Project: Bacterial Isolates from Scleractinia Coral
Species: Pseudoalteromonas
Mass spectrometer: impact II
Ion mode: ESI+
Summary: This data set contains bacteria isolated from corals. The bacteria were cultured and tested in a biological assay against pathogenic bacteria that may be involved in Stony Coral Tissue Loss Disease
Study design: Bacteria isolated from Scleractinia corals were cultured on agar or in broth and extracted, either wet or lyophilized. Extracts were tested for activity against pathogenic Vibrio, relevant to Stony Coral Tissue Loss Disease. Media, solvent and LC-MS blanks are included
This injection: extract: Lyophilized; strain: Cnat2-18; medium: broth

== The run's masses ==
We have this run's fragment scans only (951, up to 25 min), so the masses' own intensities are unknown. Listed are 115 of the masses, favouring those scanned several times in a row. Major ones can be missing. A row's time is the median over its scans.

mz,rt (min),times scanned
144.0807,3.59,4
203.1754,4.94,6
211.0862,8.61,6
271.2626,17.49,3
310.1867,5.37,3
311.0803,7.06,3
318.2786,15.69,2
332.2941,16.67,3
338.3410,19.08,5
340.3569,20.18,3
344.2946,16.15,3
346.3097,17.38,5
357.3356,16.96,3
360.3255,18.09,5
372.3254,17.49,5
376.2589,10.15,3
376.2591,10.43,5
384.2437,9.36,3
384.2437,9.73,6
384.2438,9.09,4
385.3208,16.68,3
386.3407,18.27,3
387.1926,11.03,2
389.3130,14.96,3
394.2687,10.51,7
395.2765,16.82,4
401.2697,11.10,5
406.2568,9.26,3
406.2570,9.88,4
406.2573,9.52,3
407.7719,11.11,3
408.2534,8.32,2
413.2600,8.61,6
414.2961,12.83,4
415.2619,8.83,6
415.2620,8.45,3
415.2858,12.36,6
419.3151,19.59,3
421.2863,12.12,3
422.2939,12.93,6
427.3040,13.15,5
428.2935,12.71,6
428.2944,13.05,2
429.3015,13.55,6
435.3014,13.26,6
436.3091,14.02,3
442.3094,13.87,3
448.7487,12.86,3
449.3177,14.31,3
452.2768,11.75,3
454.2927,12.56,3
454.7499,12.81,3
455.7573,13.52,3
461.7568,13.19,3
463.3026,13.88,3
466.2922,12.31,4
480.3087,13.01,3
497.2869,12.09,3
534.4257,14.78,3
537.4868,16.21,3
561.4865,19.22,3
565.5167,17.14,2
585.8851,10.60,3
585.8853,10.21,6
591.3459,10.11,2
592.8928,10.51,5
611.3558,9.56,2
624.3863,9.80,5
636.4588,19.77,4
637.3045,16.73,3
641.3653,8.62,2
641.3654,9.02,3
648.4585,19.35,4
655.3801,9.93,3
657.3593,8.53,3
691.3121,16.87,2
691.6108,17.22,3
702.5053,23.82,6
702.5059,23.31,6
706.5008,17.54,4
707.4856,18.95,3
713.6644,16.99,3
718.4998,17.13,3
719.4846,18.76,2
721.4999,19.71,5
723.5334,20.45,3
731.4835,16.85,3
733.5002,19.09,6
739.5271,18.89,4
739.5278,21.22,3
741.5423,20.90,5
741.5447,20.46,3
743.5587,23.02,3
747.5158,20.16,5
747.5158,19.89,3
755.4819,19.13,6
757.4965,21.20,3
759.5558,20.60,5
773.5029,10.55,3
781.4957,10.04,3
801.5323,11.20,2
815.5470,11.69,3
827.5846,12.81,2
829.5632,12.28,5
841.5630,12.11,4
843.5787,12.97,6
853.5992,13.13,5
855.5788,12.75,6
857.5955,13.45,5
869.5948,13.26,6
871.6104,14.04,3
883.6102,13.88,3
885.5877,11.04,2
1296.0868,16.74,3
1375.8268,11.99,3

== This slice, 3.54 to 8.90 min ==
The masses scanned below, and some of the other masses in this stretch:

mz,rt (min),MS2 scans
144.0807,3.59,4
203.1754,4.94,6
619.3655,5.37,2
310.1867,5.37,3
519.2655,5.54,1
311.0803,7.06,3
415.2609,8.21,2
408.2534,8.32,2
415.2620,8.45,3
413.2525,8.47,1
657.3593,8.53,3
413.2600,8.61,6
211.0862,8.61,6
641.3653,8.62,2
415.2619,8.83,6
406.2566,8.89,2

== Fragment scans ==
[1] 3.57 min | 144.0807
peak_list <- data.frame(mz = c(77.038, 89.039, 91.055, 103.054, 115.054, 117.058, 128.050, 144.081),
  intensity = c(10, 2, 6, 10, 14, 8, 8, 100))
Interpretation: Composition C10H10N+; not identified further. Confidence 1.00.
Fragment ions: 77.038 = C6H5+; 89.039 = C7H5+; 91.055 = C7H7+; 103.054 = C8H7+; 115.054 = C9H7+; 117.058 = C8H7N+•; 128.050 = C9H6N+; 144.081 = precursor

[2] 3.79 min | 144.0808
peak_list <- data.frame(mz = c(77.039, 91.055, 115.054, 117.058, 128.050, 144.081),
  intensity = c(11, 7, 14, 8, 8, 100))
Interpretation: Composition C10H10N+; not identified further. Confidence 1.00.
Fragment ions: 77.039 = C6H5+; 91.055 = C7H7+; 115.054 = C9H7+; 128.050 = C9H6N+; 144.081 = precursor

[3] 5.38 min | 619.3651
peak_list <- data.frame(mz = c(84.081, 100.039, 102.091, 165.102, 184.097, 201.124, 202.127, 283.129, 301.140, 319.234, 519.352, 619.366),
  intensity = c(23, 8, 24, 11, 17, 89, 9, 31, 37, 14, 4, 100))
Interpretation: Ion C27H51N6O10+, likely [M+H]+ of C27H50N6O10; structure open. Confidence 0.99.
Fragment ions: 84.081 = C5H10N+; 100.039 = C4H6NO2+; 102.091 = C5H12NO+; 165.102 = C9H13N2O+; 184.097 = C9H14NO3+; 201.124 = C9H17N2O3+; 283.129 = C13H19N2O5+; 319.234 = C14H31N4O4+; 619.366 = precursor
Possible structures for C27H50N6O10 [M+H]+ (probability): Desferrioxamine G1, NCCCCCN(O)C(=O)CCC(O)=NCCCCCN(O)C(=O)CCC(O)=NCCCCCN(O)C(=O)CCC(=O)O: 0.11; other: 0.89

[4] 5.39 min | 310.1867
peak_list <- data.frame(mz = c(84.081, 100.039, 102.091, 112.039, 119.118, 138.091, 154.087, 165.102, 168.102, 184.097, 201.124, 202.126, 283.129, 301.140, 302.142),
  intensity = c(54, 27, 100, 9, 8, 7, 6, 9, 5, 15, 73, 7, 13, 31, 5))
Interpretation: Candidate ion formulas, none certain: C14H24N5O3+ 0.49. Low-mass fragments fit 165.102 C9H13N2O+, 119.118 C5H15N2O+, 102.091 C5H12NO+, 100.039 C4H6NO2+, 84.081 C5H10N+. Possible markers: 84.081 (lysine or pipecolate immonium).

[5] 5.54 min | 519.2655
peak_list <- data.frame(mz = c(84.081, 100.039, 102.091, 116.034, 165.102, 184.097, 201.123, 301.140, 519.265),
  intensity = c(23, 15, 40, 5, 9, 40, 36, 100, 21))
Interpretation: Ion C22H39N4O10+, likely [M+H]+ of C22H38N4O10; structure open. Confidence 0.90. Likely class: Fatty Acyls. This scan alone may not settle the call.
Fragment ions: 84.081 = C5H10N+; 100.039 = C4H6NO2+; 102.091 = C5H12NO+; 116.034 = C4H6NO3+; 165.102 = C9H13N2O+; 184.097 = C9H14NO3+; 201.123 = C9H17N2O3+; 301.140 = C13H21N2O6+; 519.265 = precursor
Possible structures for C22H38N4O10 [M+H]+ (probability): O=C(O)CCC(=O)NCCCCCN(O)C(=O)CCC(=O)NCCCCCN(O)C(=O)CCC(=O)O (in silico): 0.18; other: 0.82

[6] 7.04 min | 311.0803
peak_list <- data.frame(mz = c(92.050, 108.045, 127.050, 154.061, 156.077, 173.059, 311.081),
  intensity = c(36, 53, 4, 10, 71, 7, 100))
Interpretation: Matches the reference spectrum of Sulfadimethoxine. Formula C12H14N4O4S, ion [M+H]+, structure COc1cc(NS(=O)(=O)c2ccc(N)cc2)nc(OC)n1. Stereochemistry is not determined.
Fragment ions: 92.050 = C6H6N+ (piece *c1ccc(N)cc1); 108.045 = C6H6NO+; 127.050 = C5H7N2O2+; 154.061 = C6H8N3O2+ (piece *Nc1cc(OC)nc(OC)n1); 156.077 = C6H10N3O2+ (piece *Nc1cc(OC)nc(OC)n1); 311.081 = precursor

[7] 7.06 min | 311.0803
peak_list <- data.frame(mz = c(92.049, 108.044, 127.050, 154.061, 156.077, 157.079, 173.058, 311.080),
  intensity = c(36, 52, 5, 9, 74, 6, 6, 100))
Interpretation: C12H14N4O4S, seen as [M+H]+. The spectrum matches Sulfadimethoxine, COc1cc(NS(=O)(=O)c2ccc(N)cc2)nc(OC)n1 (MSI level 2).
Fragment ions: 92.049 = C6H6N+ (piece *c1ccc(N)cc1); 108.044 = C6H6NO+; 127.050 = C5H7N2O2+; 154.061 = C6H8N3O2+ (piece *Nc1cc(OC)nc(OC)n1); 156.077 = C6H10N3O2+ (piece *Nc1cc(OC)nc(OC)n1); 311.080 = precursor

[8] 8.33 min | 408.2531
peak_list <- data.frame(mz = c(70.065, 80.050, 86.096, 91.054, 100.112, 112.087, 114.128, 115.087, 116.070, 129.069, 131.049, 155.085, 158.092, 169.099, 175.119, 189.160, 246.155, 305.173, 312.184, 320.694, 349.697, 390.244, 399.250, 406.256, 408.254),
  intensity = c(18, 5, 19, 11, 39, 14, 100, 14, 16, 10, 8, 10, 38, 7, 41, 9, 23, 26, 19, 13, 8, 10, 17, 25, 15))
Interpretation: Low-mass fragments fit 158.092 C6H12N3O2+, 129.069 C10H9+, 116.070 C5H10NO2+, 115.087 C5H11N2O+, 114.128 C7H16N+, 112.087 C5H10N3+, 100.112 C6H14N+, 91.054 C7H7+, 86.096 C5H12N+, 80.050 C5H6N+. Possible markers: 86.096 (leucine or isoleucine immonium).

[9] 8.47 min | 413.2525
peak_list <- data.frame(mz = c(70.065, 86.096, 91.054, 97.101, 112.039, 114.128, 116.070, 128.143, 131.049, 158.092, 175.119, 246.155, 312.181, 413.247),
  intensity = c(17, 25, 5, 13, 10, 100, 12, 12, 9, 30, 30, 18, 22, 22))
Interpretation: Low-mass fragments fit 158.092 C6H12N3O2+, 128.143 C8H18N+, 116.070 C5H10NO2+, 114.128 C7H16N+, 112.039 C5H6NO2+, 97.101 C7H13+, 91.054 C7H7+, 86.096 C5H12N+, 70.065 C4H8N+. Possible markers: 86.096 (leucine or isoleucine immonium), 70.065 (proline immonium).

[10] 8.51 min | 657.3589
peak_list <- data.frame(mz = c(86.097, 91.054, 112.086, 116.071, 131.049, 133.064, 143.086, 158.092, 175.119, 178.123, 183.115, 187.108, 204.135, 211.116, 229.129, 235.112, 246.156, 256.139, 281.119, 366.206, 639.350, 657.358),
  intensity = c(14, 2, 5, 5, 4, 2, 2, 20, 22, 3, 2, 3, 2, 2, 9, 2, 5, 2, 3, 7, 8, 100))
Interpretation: Candidate ion formulas, none certain: C33H49N6O8+ 0.09. Losses from the precursor: H2O to 639.350. Low-mass fragments fit 158.092 C6H12N3O2+, 133.064 C9H9O+, 131.049 C9H7O+, 116.071 C5H10NO2+, 91.054 C7H7+, 86.097 C5H12N+. Possible markers: 86.097 (leucine or isoleucine immonium).

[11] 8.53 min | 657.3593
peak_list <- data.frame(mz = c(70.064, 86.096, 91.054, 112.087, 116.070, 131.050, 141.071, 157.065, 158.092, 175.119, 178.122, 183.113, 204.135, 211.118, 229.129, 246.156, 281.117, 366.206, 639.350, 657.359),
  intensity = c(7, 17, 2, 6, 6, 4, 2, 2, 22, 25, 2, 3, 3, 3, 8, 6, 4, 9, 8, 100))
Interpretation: Candidate ion formulas, none certain: C33H49N6O8+ 0.19. Losses from the precursor: H2O to 639.350. Low-mass fragments fit 158.092 C6H12N3O2+, 116.070 C5H10NO2+, 112.087 C5H10N3+, 91.054 C7H7+, 86.096 C5H12N+. Possible markers: 86.096 (leucine or isoleucine immonium).

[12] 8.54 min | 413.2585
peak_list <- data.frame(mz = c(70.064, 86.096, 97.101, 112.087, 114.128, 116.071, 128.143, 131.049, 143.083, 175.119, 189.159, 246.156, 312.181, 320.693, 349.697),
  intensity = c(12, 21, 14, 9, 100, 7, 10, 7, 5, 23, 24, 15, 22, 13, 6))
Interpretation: Low-mass fragments fit 128.143 C8H18N+, 116.071 C5H10NO2+, 114.128 C7H16N+, 112.087 C5H10N3+, 97.101 C7H13+, 86.096 C5H12N+. Possible markers: 86.096 (leucine or isoleucine immonium).

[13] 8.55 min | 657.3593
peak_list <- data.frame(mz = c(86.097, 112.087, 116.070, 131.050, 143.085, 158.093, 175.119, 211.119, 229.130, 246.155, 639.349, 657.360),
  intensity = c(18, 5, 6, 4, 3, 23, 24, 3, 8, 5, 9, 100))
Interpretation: Losses from the precursor: H2O to 639.349. Low-mass fragments fit 158.093 C6H12N3O2+, 116.070 C5H10NO2+, 112.087 C5H10N3+, 86.097 C5H12N+. Possible markers: 86.097 (leucine or isoleucine immonium).

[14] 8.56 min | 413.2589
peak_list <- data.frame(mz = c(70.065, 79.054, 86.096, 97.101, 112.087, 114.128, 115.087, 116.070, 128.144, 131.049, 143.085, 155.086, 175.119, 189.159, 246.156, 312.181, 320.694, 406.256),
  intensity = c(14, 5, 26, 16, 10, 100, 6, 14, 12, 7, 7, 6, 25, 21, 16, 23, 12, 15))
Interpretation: Low-mass fragments fit 128.144 C8H18N+, 116.070 C5H10NO2+, 115.087 C5H11N2O+, 114.128 C7H16N+, 112.087 C5H10N3+, 97.101 C7H13+, 86.096 C5H12N+. Possible markers: 86.096 (leucine or isoleucine immonium).

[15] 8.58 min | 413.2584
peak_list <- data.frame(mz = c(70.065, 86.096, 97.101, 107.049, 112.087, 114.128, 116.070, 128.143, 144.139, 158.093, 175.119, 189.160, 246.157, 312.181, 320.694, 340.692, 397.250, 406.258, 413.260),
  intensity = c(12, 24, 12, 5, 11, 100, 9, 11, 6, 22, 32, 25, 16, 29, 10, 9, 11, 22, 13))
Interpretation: Low-mass fragments fit 128.143 C8H18N+, 116.070 C5H10NO2+, 114.128 C7H16N+, 112.087 C5H10N3+, 86.096 C5H12N+, 70.065 C4H8N+. Possible markers: 86.096 (leucine or isoleucine immonium).

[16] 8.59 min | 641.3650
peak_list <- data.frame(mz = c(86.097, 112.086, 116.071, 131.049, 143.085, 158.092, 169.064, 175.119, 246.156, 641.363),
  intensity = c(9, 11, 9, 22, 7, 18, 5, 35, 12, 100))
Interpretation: Candidate ion formulas, none certain: C33H49N6O7+ 0.11. Low-mass fragments fit 158.092 C6H12N3O2+, 143.085 C11H11+, 116.071 C5H10NO2+, 112.086 C5H10N3+, 86.097 C5H12N+. Possible markers: 86.097 (leucine or isoleucine immonium).

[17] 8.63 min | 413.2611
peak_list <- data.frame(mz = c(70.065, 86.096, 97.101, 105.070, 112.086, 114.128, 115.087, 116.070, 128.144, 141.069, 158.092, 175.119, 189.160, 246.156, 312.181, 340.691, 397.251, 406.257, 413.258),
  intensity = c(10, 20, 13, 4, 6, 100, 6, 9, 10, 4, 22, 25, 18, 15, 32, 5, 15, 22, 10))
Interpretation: Low-mass fragments fit 158.092 C6H12N3O2+, 128.144 C8H18N+, 115.087 C5H11N2O+, 114.128 C7H16N+, 97.101 C7H13+, 86.096 C5H12N+. Possible markers: 86.096 (leucine or isoleucine immonium).

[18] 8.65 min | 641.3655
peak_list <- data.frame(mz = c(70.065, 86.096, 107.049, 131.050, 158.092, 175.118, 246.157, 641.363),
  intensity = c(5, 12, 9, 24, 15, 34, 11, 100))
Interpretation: Low-mass fragments fit 158.092 C6H12N3O2+, 70.065 C4H8N+. Possible markers: 70.065 (proline immonium).

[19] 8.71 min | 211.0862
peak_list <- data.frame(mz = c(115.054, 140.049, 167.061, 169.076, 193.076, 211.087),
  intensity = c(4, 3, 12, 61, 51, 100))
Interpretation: Likely 1-acetyl beta carboline, CC(=O)c1nccc2c1[nH]c1ccccc12 (C13H10N2O, [M+H]+). Confidence 0.74.
Fragment ions: 115.054 = C9H7+; 140.049 = C10H6N+; 167.061 = C11H7N2+; 169.076 = C11H9N2+; 193.076 = C13H9N2+; 211.087 = precursor
Possible structures for C13H10N2O [M+H]+ (probability): 1-acetyl beta carboline, CC(=O)c1nccc2c1[nH]c1ccccc12: 0.74; 1-(3H-benzo[e]benzimidazol-2-yl)ethanone, CC(=O)c1nc2c(ccc3ccccc32)[nH]1: 0.05; other: 0.21

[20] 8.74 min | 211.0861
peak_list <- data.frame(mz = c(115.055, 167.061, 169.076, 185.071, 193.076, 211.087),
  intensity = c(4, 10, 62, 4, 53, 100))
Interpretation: Likely 1-acetyl beta carboline, CC(=O)c1nccc2c1[nH]c1ccccc12 (C13H10N2O, [M+H]+). Confidence 0.74.
Fragment ions: 115.055 = C9H7+; 167.061 = C11H7N2+; 169.076 = C11H9N2+; 185.071 = C11H9N2O+; 193.076 = C13H9N2+; 211.087 = precursor
Possible structures for C13H10N2O [M+H]+ (probability): 1-acetyl beta carboline, CC(=O)c1nccc2c1[nH]c1ccccc12: 0.74; 1-(3H-benzo[e]benzimidazol-2-yl)ethanone, CC(=O)c1nc2c(ccc3ccccc32)[nH]1: 0.05; other: 0.21

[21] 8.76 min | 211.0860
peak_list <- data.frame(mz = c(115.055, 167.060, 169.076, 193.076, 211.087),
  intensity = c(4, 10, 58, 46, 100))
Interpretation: Likely 1-acetyl beta carboline, CC(=O)c1nccc2c1[nH]c1ccccc12 (C13H10N2O, [M+H]+). Confidence 0.74.
Fragment ions: 115.055 = C9H7+; 167.060 = C11H7N2+; 169.076 = C11H9N2+; 193.076 = C13H9N2+; 211.087 = precursor
Possible structures for C13H10N2O [M+H]+ (probability): 1-acetyl beta carboline, CC(=O)c1nccc2c1[nH]c1ccccc12: 0.74; 1-(3H-benzo[e]benzimidazol-2-yl)ethanone, CC(=O)c1nc2c(ccc3ccccc32)[nH]1: 0.05; other: 0.21

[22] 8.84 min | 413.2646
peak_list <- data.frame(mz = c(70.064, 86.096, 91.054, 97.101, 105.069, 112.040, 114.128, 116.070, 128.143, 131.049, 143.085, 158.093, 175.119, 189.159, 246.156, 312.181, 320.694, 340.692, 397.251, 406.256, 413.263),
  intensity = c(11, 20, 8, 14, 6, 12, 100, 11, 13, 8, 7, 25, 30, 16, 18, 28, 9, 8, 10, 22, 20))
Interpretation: Low-mass fragments fit 158.093 C6H12N3O2+, 128.143 C8H18N+, 114.128 C7H16N+, 112.040 C5H6NO2+, 105.069 C8H9+, 97.101 C7H13+, 91.054 C7H7+, 86.096 C5H12N+. Possible markers: 86.096 (leucine or isoleucine immonium).

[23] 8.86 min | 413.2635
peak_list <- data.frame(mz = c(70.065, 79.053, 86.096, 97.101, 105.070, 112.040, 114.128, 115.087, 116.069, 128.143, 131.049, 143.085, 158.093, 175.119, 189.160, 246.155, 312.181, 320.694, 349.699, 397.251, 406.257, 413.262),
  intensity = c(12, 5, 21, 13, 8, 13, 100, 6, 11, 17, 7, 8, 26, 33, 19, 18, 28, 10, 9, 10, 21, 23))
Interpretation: Ion formula probably C21H37N2O6+. Another ion of the same compound would help confirm this. Confidence 0.56.
Fragment ions: 70.065 = C4H8N+; 86.096 = C5H12N+; 97.101 = C7H13+; 105.070 = C8H9+; 112.040 = C5H6NO2+; 114.128 = C7H16N+; 115.087 = C5H11N2O+; 128.143 = C8H18N+; 131.049 = C9H7O+; 143.085 = C11H11+; 189.160 = C9H21N2O2+; 312.181 = C16H26NO5+; 413.262 = precursor

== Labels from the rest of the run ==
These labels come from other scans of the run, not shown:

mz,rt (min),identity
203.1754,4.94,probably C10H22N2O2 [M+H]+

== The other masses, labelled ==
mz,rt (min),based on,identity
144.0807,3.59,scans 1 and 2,C10H10N+
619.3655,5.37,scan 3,probably C27H50N6O10 [M+H]+
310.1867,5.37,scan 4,unknown
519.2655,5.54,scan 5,probably C22H38N4O10 [M+H]+
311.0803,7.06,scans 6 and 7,"putatively Sulfadimethoxine, C12H14N4O4S [M+H]+, often an added standard"
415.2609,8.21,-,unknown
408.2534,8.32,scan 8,unknown
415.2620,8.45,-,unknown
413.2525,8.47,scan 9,unknown
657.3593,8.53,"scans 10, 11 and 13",unknown
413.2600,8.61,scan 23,tentatively C21H37N2O6+
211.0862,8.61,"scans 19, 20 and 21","likely 1-acetyl beta carboline, C13H10N2O [M+H]+"
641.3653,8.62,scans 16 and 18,unknown
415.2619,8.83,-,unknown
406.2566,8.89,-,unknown